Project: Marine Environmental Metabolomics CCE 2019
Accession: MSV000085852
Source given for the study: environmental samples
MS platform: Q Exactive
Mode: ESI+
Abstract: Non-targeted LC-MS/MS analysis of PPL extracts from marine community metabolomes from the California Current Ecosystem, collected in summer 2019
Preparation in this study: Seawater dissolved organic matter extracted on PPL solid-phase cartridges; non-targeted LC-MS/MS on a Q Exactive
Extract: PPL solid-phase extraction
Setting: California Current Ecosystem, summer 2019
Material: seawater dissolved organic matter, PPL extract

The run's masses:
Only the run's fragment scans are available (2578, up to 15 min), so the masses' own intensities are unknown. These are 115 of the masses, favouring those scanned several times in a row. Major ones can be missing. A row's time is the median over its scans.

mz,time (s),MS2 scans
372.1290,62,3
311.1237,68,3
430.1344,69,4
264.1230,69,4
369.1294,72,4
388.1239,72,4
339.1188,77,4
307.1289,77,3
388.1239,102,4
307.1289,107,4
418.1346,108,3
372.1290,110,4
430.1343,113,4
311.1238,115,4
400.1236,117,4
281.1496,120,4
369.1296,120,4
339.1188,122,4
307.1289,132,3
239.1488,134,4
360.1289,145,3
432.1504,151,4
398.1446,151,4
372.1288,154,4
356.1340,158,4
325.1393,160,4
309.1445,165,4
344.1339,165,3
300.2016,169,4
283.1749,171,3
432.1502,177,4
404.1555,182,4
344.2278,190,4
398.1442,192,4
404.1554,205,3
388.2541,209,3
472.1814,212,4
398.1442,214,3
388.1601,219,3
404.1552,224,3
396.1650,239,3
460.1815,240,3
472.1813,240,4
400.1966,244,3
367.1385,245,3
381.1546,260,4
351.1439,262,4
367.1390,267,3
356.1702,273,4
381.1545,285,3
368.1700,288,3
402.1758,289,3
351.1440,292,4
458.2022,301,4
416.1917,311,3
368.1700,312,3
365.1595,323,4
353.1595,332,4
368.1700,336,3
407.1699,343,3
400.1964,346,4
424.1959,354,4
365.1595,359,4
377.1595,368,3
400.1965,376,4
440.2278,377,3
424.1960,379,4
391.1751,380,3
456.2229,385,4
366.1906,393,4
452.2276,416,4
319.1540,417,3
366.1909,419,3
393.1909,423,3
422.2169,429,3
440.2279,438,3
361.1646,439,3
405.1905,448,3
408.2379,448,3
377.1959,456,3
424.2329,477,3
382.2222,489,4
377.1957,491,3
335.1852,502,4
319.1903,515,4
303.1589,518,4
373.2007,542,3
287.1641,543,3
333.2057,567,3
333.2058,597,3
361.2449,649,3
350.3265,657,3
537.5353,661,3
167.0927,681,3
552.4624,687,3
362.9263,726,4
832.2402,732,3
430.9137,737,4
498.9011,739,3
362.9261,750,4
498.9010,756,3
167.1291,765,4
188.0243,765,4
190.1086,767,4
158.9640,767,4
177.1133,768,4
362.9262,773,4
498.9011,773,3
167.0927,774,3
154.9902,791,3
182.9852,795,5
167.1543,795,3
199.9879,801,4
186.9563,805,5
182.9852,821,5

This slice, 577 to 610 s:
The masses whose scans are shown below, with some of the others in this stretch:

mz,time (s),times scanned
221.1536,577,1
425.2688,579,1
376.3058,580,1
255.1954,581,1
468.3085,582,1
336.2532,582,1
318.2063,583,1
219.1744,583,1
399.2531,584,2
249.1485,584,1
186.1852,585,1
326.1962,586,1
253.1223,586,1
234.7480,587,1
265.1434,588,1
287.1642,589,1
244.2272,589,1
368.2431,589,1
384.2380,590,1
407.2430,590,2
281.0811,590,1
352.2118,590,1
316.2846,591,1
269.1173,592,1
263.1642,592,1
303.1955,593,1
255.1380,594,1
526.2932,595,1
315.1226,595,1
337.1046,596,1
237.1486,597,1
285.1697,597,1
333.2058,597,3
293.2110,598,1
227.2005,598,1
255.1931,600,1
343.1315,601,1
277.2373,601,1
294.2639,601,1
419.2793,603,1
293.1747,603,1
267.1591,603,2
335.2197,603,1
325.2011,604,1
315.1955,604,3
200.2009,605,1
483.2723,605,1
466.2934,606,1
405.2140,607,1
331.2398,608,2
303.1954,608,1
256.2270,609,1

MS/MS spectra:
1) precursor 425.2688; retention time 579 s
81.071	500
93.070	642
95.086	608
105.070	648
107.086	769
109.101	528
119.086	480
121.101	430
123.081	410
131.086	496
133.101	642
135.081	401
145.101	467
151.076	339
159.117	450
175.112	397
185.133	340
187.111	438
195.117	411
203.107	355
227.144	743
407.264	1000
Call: Ion formula probably C27H37O4+.
Peak assignments:
  81.071 C6H9+
  93.070 C7H9+
  95.086 C7H11+
  105.070 C8H9+
  107.086 C8H11+
  109.101 C8H13+
  119.086 C9H11+
  121.101 C9H13+
  123.081 C8H11O+
  131.086 C10H11+
  133.101 C10H13+
  135.081 C9H11O+
  151.076 C9H11O2+
  159.117 C12H15+
  175.112 C12H15O+
  185.133 C14H17+
  195.117 C15H15+
  203.107 C13H15O2+
  227.144 C16H19O+ loss of C11H18O3

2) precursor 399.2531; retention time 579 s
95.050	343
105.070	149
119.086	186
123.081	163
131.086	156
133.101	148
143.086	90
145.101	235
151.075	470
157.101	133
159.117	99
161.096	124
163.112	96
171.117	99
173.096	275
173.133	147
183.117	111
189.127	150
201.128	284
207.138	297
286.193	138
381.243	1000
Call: Ion formula C25H35O4+; adduct and structure open.
Peak assignments:
  95.050 C6H7O+
  105.070 C8H9+
  119.086 C9H11+
  123.081 C8H11O+
  131.086 C10H11+
  133.101 C10H13+
  143.086 C11H11+
  151.075 C9H11O2+
  159.117 C12H15+
  161.096 C11H13O+
  163.112 C11H15O+
  171.117 C13H15+
  173.133 C13H17+
  183.117 C14H15+
  189.127 C13H17O+
  201.128 C14H17O+ loss of C11H18O3
  207.138 C13H19O2+ loss of C12H16O2
  381.243 C25H33O3+ loss of H2O

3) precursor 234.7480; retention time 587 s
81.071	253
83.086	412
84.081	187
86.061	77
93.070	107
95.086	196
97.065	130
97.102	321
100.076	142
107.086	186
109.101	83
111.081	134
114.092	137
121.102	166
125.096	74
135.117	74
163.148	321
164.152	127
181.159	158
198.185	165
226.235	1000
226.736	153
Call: Unassigned.

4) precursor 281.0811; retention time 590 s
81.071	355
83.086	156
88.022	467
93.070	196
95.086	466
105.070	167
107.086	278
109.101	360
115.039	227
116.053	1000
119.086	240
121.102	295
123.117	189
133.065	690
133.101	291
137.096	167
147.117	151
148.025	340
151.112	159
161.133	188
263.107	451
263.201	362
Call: Likely formula C10H20N2OS3 ([M+H]+, ion C10H21N2OS3+).
Chance of each structure for C10H20N2OS3 [M+H]+:
  S-(diethylcarbamothioylsulfanyl) N,N-diethylcarbamothioate, CCN(CC)C(=O)SSC(=S)N(CC)CC (26%)
  something else (74%)
Peak assignments:
  81.071 C6H9+
  83.086 C6H11+ loss of C4H10N2OS3
  88.022 C3H6NS+ loss of C7H15NOS2
  93.070 C7H9+
  95.086 C7H11+ loss of C3H10N2OS3
  105.070 C8H9+
  107.086 C8H11+
  109.101 C8H13+ loss of C2H8N2OS3
  116.053 C5H10NS+ loss of C5H11NOS2
  119.086 C9H11+
  121.102 C9H13+
  123.117 C9H15+ loss of CH6N2OS3
  133.065 C9H9O+
  133.101 C10H13+
  137.096 C9H13O+
  148.025 C5H10NS2+ loss of C5H11NOS
  151.112 C10H15O+

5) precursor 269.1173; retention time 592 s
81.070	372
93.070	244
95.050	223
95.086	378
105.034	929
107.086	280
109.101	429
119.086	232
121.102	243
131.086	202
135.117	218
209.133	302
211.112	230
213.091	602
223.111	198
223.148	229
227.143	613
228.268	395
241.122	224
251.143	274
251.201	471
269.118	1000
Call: Ion formula C17H17O3+; adduct and structure open.
Chance of each structure for C17H16O3 [M+H]+:
  Eugenyl benzoate, C=CCc1ccc(OC(=O)c2ccccc2)c(OC)c1 (13%)
  something else (87%)
Peak assignments:
  81.070 C6H9+ loss of C11H8O3
  93.070 C7H9+ loss of C10H8O3
  95.050 C6H7O+ loss of C11H10O2
  95.086 C7H11+ loss of C10H6O3
  105.034 C7H5O+ loss of C10H12O2
  107.086 C8H11+ loss of C9H6O3
  119.086 C9H11+ loss of C8H6O3
  121.102 C9H13+ loss of C8H4O3
  131.086 C10H11+ loss of C7H6O3
  211.112 C15H15O+ loss of C2H2O2
  213.091 C14H13O2+ loss of C3H4O
  241.122 C16H17O2+ loss of CO
  269.118 C17H17O3+ (precursor)

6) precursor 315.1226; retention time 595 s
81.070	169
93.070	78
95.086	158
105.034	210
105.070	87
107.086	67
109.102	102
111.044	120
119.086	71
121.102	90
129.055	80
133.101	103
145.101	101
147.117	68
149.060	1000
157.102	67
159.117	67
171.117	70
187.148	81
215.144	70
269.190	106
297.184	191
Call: Likely Diethylene glycol dibenzoate, O=C(OCCOCCOC(=O)c1ccccc1)c1ccccc1 or a close isomer (C18H18O5, [M+H]+).
Chance of each structure for C18H18O5 [M+H]+:
  Diethylene glycol dibenzoate, O=C(OCCOCCOC(=O)c1ccccc1)c1ccccc1 (29%)
  something else (71%)
Peak assignments:
  81.070 C6H9+
  93.070 C7H9+
  95.086 C7H11+
  105.034 C7H5O+
  105.070 C8H9+
  107.086 C8H11+
  109.102 C8H13+
  111.044 C6H7O2+
  119.086 C9H11+ loss of C9H8O5
  121.102 C9H13+ loss of C9H6O5
  129.055 C6H9O3+ loss of C12H10O2
  133.101 C10H13+ loss of C8H6O5
  147.117 C11H15+ loss of C7H4O5
  149.060 C9H9O2+ loss of C9H10O3
  159.117 C12H15+ loss of C6H4O5
  171.117 C13H15+ loss of C5H4O5
  215.144 C15H19O+ loss of C3O4

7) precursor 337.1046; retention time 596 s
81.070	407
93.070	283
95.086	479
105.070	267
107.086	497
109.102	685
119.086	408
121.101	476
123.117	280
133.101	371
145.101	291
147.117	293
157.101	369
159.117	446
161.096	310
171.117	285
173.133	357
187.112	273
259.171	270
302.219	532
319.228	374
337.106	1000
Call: Comes out with scan 6, and the two masses fit one molecule, C18H18O5, as [M+H]+ there and [M+Na]+ here. So this ion is probably C18H18NaO5+.
Peak assignments:
  81.070 C6H9+
  93.070 C7H9+
  95.086 C7H11+
  105.070 C8H9+
  107.086 C8H11+
  109.102 C8H13+
  119.086 C9H11+
  121.101 C9H13+
  133.101 C10H13+
  147.117 C11H15+ loss of C7H3NaO5
  159.117 C12H15+ loss of C6H3NaO5
  161.096 C11H13O+ loss of C7H5NaO4
  171.117 C13H15+ loss of C5H3NaO5
  187.112 C13H15O+ loss of C5H3NaO4
  337.106 C18H18NaO5+ (precursor)

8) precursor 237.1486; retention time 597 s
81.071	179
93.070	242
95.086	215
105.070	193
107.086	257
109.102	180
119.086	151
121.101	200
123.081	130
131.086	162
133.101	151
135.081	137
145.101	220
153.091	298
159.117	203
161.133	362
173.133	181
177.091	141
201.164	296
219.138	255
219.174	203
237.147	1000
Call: Mass differences fit H2O to 219.138, CH2O2 + H2O to 173.133. Fragments with one fitting formula: 173.133 C13H17+, 159.117 C12H15+, 135.081 C9H11O+, 133.101 C10H13+, 131.086 C10H11+, 123.081 C8H11O+, 121.101 C9H13+, 119.086 C9H11+, 109.102 C8H13+, 107.086 C8H11+, 105.070 C8H9+, 95.086 C7H11+, 93.070 C7H9+, 81.071 C6H9+.

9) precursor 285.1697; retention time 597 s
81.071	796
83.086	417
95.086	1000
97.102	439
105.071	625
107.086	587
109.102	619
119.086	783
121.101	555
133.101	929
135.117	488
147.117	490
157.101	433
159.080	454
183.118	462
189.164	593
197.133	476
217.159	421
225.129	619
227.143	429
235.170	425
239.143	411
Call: Likely formula C15H24O5 ([M+H]+, ion C15H25O5+).
Peak assignments:
  81.071 C6H9+
  83.086 C6H11+
  95.086 C7H11+ loss of C8H14O5
  97.102 C7H13+ loss of C8H12O5
  105.071 C8H9+ loss of C7H16O5
  107.086 C8H11+ loss of C7H14O5
  109.102 C8H13+ loss of C7H12O5
  119.086 C9H11+ loss of C6H14O5
  121.101 C9H13+ loss of C6H12O5
  133.101 C10H13+ loss of C5H12O5
  135.117 C10H15+ loss of C5H10O5
  147.117 C11H15+ loss of C4H10O5
  183.118 C14H15+
  189.164 C14H21+ loss of CH4O5

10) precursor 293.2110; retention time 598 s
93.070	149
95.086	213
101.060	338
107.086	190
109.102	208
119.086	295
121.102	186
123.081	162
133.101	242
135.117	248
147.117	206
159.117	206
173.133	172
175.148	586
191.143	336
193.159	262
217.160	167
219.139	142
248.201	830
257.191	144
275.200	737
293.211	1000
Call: Ion formula C18H29O3+; adduct and structure open.
Peak assignments:
  93.070 C7H9+
  95.086 C7H11+ loss of C11H18O3
  101.060 C5H9O2+ loss of C13H20O
  107.086 C8H11+ loss of C10H18O3
  109.102 C8H13+ loss of C10H16O3
  119.086 C9H11+ loss of C9H18O3
  121.102 C9H13+ loss of C9H16O3
  123.081 C8H11O+ loss of C10H18O2
  133.101 C10H13+ loss of C8H16O3
  135.117 C10H15+ loss of C8H14O3
  147.117 C11H15+ loss of C7H14O3
  159.117 C12H15+ loss of C6H14O3
  173.133 C13H17+ loss of C5H12O3
  175.148 C13H19+ loss of C5H10O3
  191.143 C13H19O+ loss of C5H10O2
  193.159 C13H21O+ loss of C5H8O2
  217.160 C15H21O+ loss of C3H8O2
  219.139 C14H19O2+ loss of C4H10O
  257.191 C18H25O+ loss of 2 H2O
  293.211 C18H29O3+ (precursor)

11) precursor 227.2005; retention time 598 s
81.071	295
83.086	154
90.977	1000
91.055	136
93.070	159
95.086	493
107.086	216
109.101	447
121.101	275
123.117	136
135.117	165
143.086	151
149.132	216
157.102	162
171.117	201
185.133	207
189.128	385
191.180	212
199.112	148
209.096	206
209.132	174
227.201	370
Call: Ion formula probably C14H27O2+.

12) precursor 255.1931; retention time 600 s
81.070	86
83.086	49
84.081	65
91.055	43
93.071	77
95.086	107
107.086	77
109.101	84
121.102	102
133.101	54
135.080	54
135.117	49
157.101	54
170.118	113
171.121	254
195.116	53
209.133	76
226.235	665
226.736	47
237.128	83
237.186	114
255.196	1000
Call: Ion formula probably C15H27O3+.

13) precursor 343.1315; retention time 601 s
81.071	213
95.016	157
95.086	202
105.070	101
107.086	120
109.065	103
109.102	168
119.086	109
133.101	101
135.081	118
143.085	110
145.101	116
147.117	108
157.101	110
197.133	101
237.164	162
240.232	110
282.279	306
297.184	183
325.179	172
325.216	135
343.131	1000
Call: Fragments with one fitting formula: 147.117 C11H15+, 135.081 C9H11O+, 133.101 C10H13+, 119.086 C9H11+, 109.102 C8H13+, 109.065 C7H9O+, 107.086 C8H11+, 105.070 C8H9+, 95.086 C7H11+, 81.071 C6H9+.

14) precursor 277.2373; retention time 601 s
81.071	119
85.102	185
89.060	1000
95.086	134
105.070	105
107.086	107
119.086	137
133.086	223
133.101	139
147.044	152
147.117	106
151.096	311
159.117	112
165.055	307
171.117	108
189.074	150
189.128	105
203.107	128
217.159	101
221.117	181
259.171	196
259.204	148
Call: Likely formula C15H32O4 ([M+H]+, ion C15H33O4+). This scan alone may not settle the call.
Chance of each structure for C15H32O4 [M+H]+:
  2-[2-(2-nonoxyethoxy)ethoxy]ethanol, CCCCCCCCCOCCOCCOCCO (40%)
  something else (60%)
Peak assignments:
  81.071 C6H9+
  85.102 C6H13+ loss of C9H20O4
  95.086 C7H11+
  105.070 C8H9+
  107.086 C8H11+
  119.086 C9H11+
  133.101 C10H13+
  147.117 C11H15+
  151.096 C6H15O4+ loss of C9H18

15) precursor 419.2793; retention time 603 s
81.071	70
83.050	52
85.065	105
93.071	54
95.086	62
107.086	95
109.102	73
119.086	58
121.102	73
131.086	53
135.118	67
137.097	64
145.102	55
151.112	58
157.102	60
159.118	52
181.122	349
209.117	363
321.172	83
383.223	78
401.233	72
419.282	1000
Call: [M+H]+ of C25H38O5; a weak lead is smenopyrone, CCc1oc(C(C)C(O)C(C)C2=C(C)C(=O)C(C)C(C(C)CC)O2)c(C)c(=O)c1C or something close to it.
Chance of each structure for C25H38O5 [M+H]+:
  smenopyrone, CCc1oc(C(C)C(O)C(C)C2=C(C)C(=O)C(C)C(C(C)CC)O2)c(C)c(=O)c1C (17%)
  something else (83%)
Peak assignments:
  81.071 C6H9+
  83.050 C5H7O+
  85.065 C5H9O+
  93.071 C7H9+
  95.086 C7H11+
  107.086 C8H11+
  109.102 C8H13+
  119.086 C9H11+
  121.102 C9H13+
  131.086 C10H11+
  135.118 C10H15+
  137.097 C9H13O+
  151.112 C10H15O+
  159.118 C12H15+
  181.122 C11H17O2+
  209.117 C12H17O3+
  419.282 C25H39O5+ (precursor)

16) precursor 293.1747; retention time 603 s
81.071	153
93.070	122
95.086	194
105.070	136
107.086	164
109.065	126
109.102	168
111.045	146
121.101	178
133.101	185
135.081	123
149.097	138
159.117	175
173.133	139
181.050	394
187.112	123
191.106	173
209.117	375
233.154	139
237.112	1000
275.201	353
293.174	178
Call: Likely formula C17H24O4 ([M+H]+, ion C17H25O4+).
Peak assignments:
  81.071 C6H9+
  93.070 C7H9+
  95.086 C7H11+ loss of C10H14O4
  105.070 C8H9+ loss of C9H16O4
  107.086 C8H11+ loss of C9H14O4
  109.065 C7H9O+ loss of C10H16O3
  109.102 C8H13+ loss of C9H12O4
  111.045 C6H7O2+ loss of C11H18O2
  121.101 C9H13+ loss of C8H12O4
  133.101 C10H13+ loss of C7H12O4
  135.081 C9H11O+ loss of C8H14O3
  149.097 C10H13O+ loss of C7H12O3
  159.117 C12H15+ loss of C5H10O4
  173.133 C13H17+ loss of C4H8O4
  181.050 C9H9O4+ loss of C8H16
  187.112 C13H15O+ loss of C4H10O3
  191.106 C12H15O2+ loss of C5H10O2
  233.154 C15H21O2+ loss of C2H4O2
  237.112 C13H17O4+ loss of C4H8
  293.174 C17H25O4+ (precursor)

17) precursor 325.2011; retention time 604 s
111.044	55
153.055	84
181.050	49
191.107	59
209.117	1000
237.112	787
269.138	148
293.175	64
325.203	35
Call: Likely formula C18H28O5 ([M+H]+, ion C18H29O5+).
Peak assignments:
  111.044 C6H7O2+
  153.055 C8H9O3+ loss of C10H20O2
  181.050 C9H9O4+ loss of C9H20O
  191.107 C12H15O2+ loss of C6H14O3
  209.117 C12H17O3+ loss of C6H12O2
  237.112 C13H17O4+ loss of C5H12O
  325.203 C18H29O5+ (precursor)

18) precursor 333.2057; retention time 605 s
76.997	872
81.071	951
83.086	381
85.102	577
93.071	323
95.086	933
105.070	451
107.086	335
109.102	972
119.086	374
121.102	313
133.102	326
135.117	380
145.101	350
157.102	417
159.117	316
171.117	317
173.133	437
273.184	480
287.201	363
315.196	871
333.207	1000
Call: Mass differences fit H2O to 315.196, CH2O2 to 287.201. Fragments with one fitting formula: 173.133 C13H17+, 171.117 C13H15+, 135.117 C10H15+, 133.102 C10H13+, 121.102 C9H13+, 119.086 C9H11+, 109.102 C8H13+, 107.086 C8H11+, 105.070 C8H9+, 95.086 C7H11+, 93.071 C7H9+, 85.102 C6H13+, 83.086 C6H11+, 81.071 C6H9+.

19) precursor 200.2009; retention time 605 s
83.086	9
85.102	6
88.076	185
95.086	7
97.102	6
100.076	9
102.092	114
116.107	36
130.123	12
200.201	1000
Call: Likely Dodecanamide, CCCCCCCCCCCC(N)=O or a close isomer (C12H25NO, [M+H]+). Likely class: Fatty Acyls.
Peak assignments:
  83.086 C6H11+ loss of C6H15NO
  88.076 C4H10NO+ loss of C8H16
  100.076 C5H10NO+ loss of C7H16
  102.092 C5H12NO+ loss of C7H14
  116.107 C6H14NO+ loss of C6H12
  130.123 C7H16NO+ loss of C5H10
  200.201 C12H26NO+ (precursor)

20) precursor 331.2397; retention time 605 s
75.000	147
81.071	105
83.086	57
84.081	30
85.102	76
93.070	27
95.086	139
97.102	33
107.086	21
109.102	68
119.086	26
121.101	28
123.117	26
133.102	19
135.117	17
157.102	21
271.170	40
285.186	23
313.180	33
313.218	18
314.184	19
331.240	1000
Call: Fragments with one fitting formula: 135.117 C10H15+, 133.102 C10H13+, 123.117 C9H15+, 121.101 C9H13+, 119.086 C9H11+, 109.102 C8H13+, 107.086 C8H11+, 97.102 C7H13+, 95.086 C7H11+, 93.070 C7H9+, 85.102 C6H13+, 84.081 C5H10N+, 83.086 C6H11+, 81.071 C6H9+. Commonly read as 84.081 (lysine or pipecolate immonium), though other structures fit.

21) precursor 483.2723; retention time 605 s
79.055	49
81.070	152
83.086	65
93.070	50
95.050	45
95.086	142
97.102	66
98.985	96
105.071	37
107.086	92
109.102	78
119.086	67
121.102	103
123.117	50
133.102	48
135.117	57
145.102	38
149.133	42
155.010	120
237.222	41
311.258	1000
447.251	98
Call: Ion formula C22H44O9P+; adduct and structure open.

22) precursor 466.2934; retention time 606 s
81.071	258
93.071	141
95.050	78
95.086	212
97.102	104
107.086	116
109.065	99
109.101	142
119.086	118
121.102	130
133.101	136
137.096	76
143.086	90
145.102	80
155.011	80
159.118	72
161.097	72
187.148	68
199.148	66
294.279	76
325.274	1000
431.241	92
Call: Ion formula C22H45NO7P+; adduct and structure open. Likely class: Glycerophospholipids.
Peak assignments:
  81.071 C6H9+
  93.071 C7H9+
  95.050 C6H7O+
  95.086 C7H11+
  97.102 C7H13+
  107.086 C8H11+
  109.065 C7H9O+
  109.101 C8H13+
  119.086 C9H11+
  121.102 C9H13+
  133.101 C10H13+
  137.096 C9H13O+
  143.086 C11H11+
  155.011 C3H8O5P+
  159.118 C12H15+
  161.097 C11H13O+
  187.148 C14H19+
  199.148 C15H19+

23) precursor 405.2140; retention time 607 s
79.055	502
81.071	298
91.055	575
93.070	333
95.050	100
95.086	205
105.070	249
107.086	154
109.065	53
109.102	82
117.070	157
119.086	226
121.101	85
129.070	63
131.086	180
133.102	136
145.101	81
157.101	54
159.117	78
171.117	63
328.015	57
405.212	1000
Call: Fragments with one fitting formula: 171.117 C13H15+, 159.117 C12H15+, 133.102 C10H13+, 131.086 C10H11+, 129.070 C10H9+, 121.101 C9H13+, 119.086 C9H11+, 117.070 C9H9+, 109.102 C8H13+, 109.065 C7H9O+, 107.086 C8H11+, 105.070 C8H9+, 95.086 C7H11+, 95.050 C6H7O+, 93.070 C7H9+, 91.055 C7H7+, 81.071 C6H9+, 79.055 C6H7+. Commonly read as 91.055 (benzyl or tropylium), though other structures fit.

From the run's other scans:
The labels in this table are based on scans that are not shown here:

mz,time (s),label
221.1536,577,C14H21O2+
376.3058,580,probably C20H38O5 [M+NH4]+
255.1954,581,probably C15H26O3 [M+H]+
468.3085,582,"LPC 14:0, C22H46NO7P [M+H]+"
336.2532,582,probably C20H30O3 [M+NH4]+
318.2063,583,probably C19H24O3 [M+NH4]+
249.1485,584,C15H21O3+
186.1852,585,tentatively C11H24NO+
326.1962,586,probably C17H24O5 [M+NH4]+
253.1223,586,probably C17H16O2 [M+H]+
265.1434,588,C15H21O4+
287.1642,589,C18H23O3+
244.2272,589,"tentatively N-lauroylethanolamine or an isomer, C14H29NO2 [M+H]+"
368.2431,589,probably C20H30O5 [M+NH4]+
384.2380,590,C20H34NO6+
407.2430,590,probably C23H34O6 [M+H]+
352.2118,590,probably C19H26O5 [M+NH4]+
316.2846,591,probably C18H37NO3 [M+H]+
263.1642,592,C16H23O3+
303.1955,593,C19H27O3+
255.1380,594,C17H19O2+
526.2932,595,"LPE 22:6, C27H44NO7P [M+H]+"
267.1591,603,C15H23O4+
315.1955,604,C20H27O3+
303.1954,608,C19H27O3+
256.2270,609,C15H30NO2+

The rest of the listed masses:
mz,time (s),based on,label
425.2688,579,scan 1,tentatively C27H37O4+
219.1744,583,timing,probably [M+H-2H2O]+ of the molecule that gives 255.1954 (C15H26O3)
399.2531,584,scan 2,C25H35O4+
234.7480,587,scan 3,unassigned
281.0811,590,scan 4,probably C10H20N2OS3 [M+H]+
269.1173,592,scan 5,C17H17O3+
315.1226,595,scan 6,"likely Diethylene glycol dibenzoate or an isomer, C18H18O5 [M+H]+, usually a lab contaminant"
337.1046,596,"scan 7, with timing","probably [M+Na]+ of the molecule that gives 315.1226 (likely Diethylene glycol dibenzoate or an isomer), usually a lab contaminant"
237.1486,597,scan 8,unassigned
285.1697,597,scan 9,probably C15H24O5 [M+H]+
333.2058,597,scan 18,unassigned
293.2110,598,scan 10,C18H29O3+
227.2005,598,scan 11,tentatively C14H27O2+
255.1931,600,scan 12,tentatively C15H27O3+
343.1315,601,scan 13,unassigned
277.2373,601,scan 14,probably C15H32O4 [M+H]+
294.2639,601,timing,probably [M+NH4]+ of the molecule that gives 277.2373 (C15H32O4)
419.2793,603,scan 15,"tentatively smenopyrone or an isomer, C25H38O5 [M+H]+"
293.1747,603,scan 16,probably C17H24O4 [M+H]+
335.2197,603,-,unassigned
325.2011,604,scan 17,probably C18H28O5 [M+H]+
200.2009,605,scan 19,"likely Dodecanamide or an isomer, C12H25NO [M+H]+, usually a lab contaminant"
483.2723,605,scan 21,probably C22H44O9P+
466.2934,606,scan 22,C22H45NO7P+
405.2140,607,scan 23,unassigned
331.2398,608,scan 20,unassigned

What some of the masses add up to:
- At 581 s, 2 masses probably come from one molecule, C15H26O3: 255.1954 [M+H]+ and 219.1744 [M+H-2H2O]+.
- At 595 s, 2 masses probably come from one molecule, likely Diethylene glycol dibenzoate or an isomer (C18H18O5), usually a lab contaminant: 315.1226 [M+H]+ and 337.1046 [M+Na]+.
- At 601 s, 2 masses probably come from one molecule, C15H32O4: 277.2373 [M+H]+ and 294.2639 [M+NH4]+.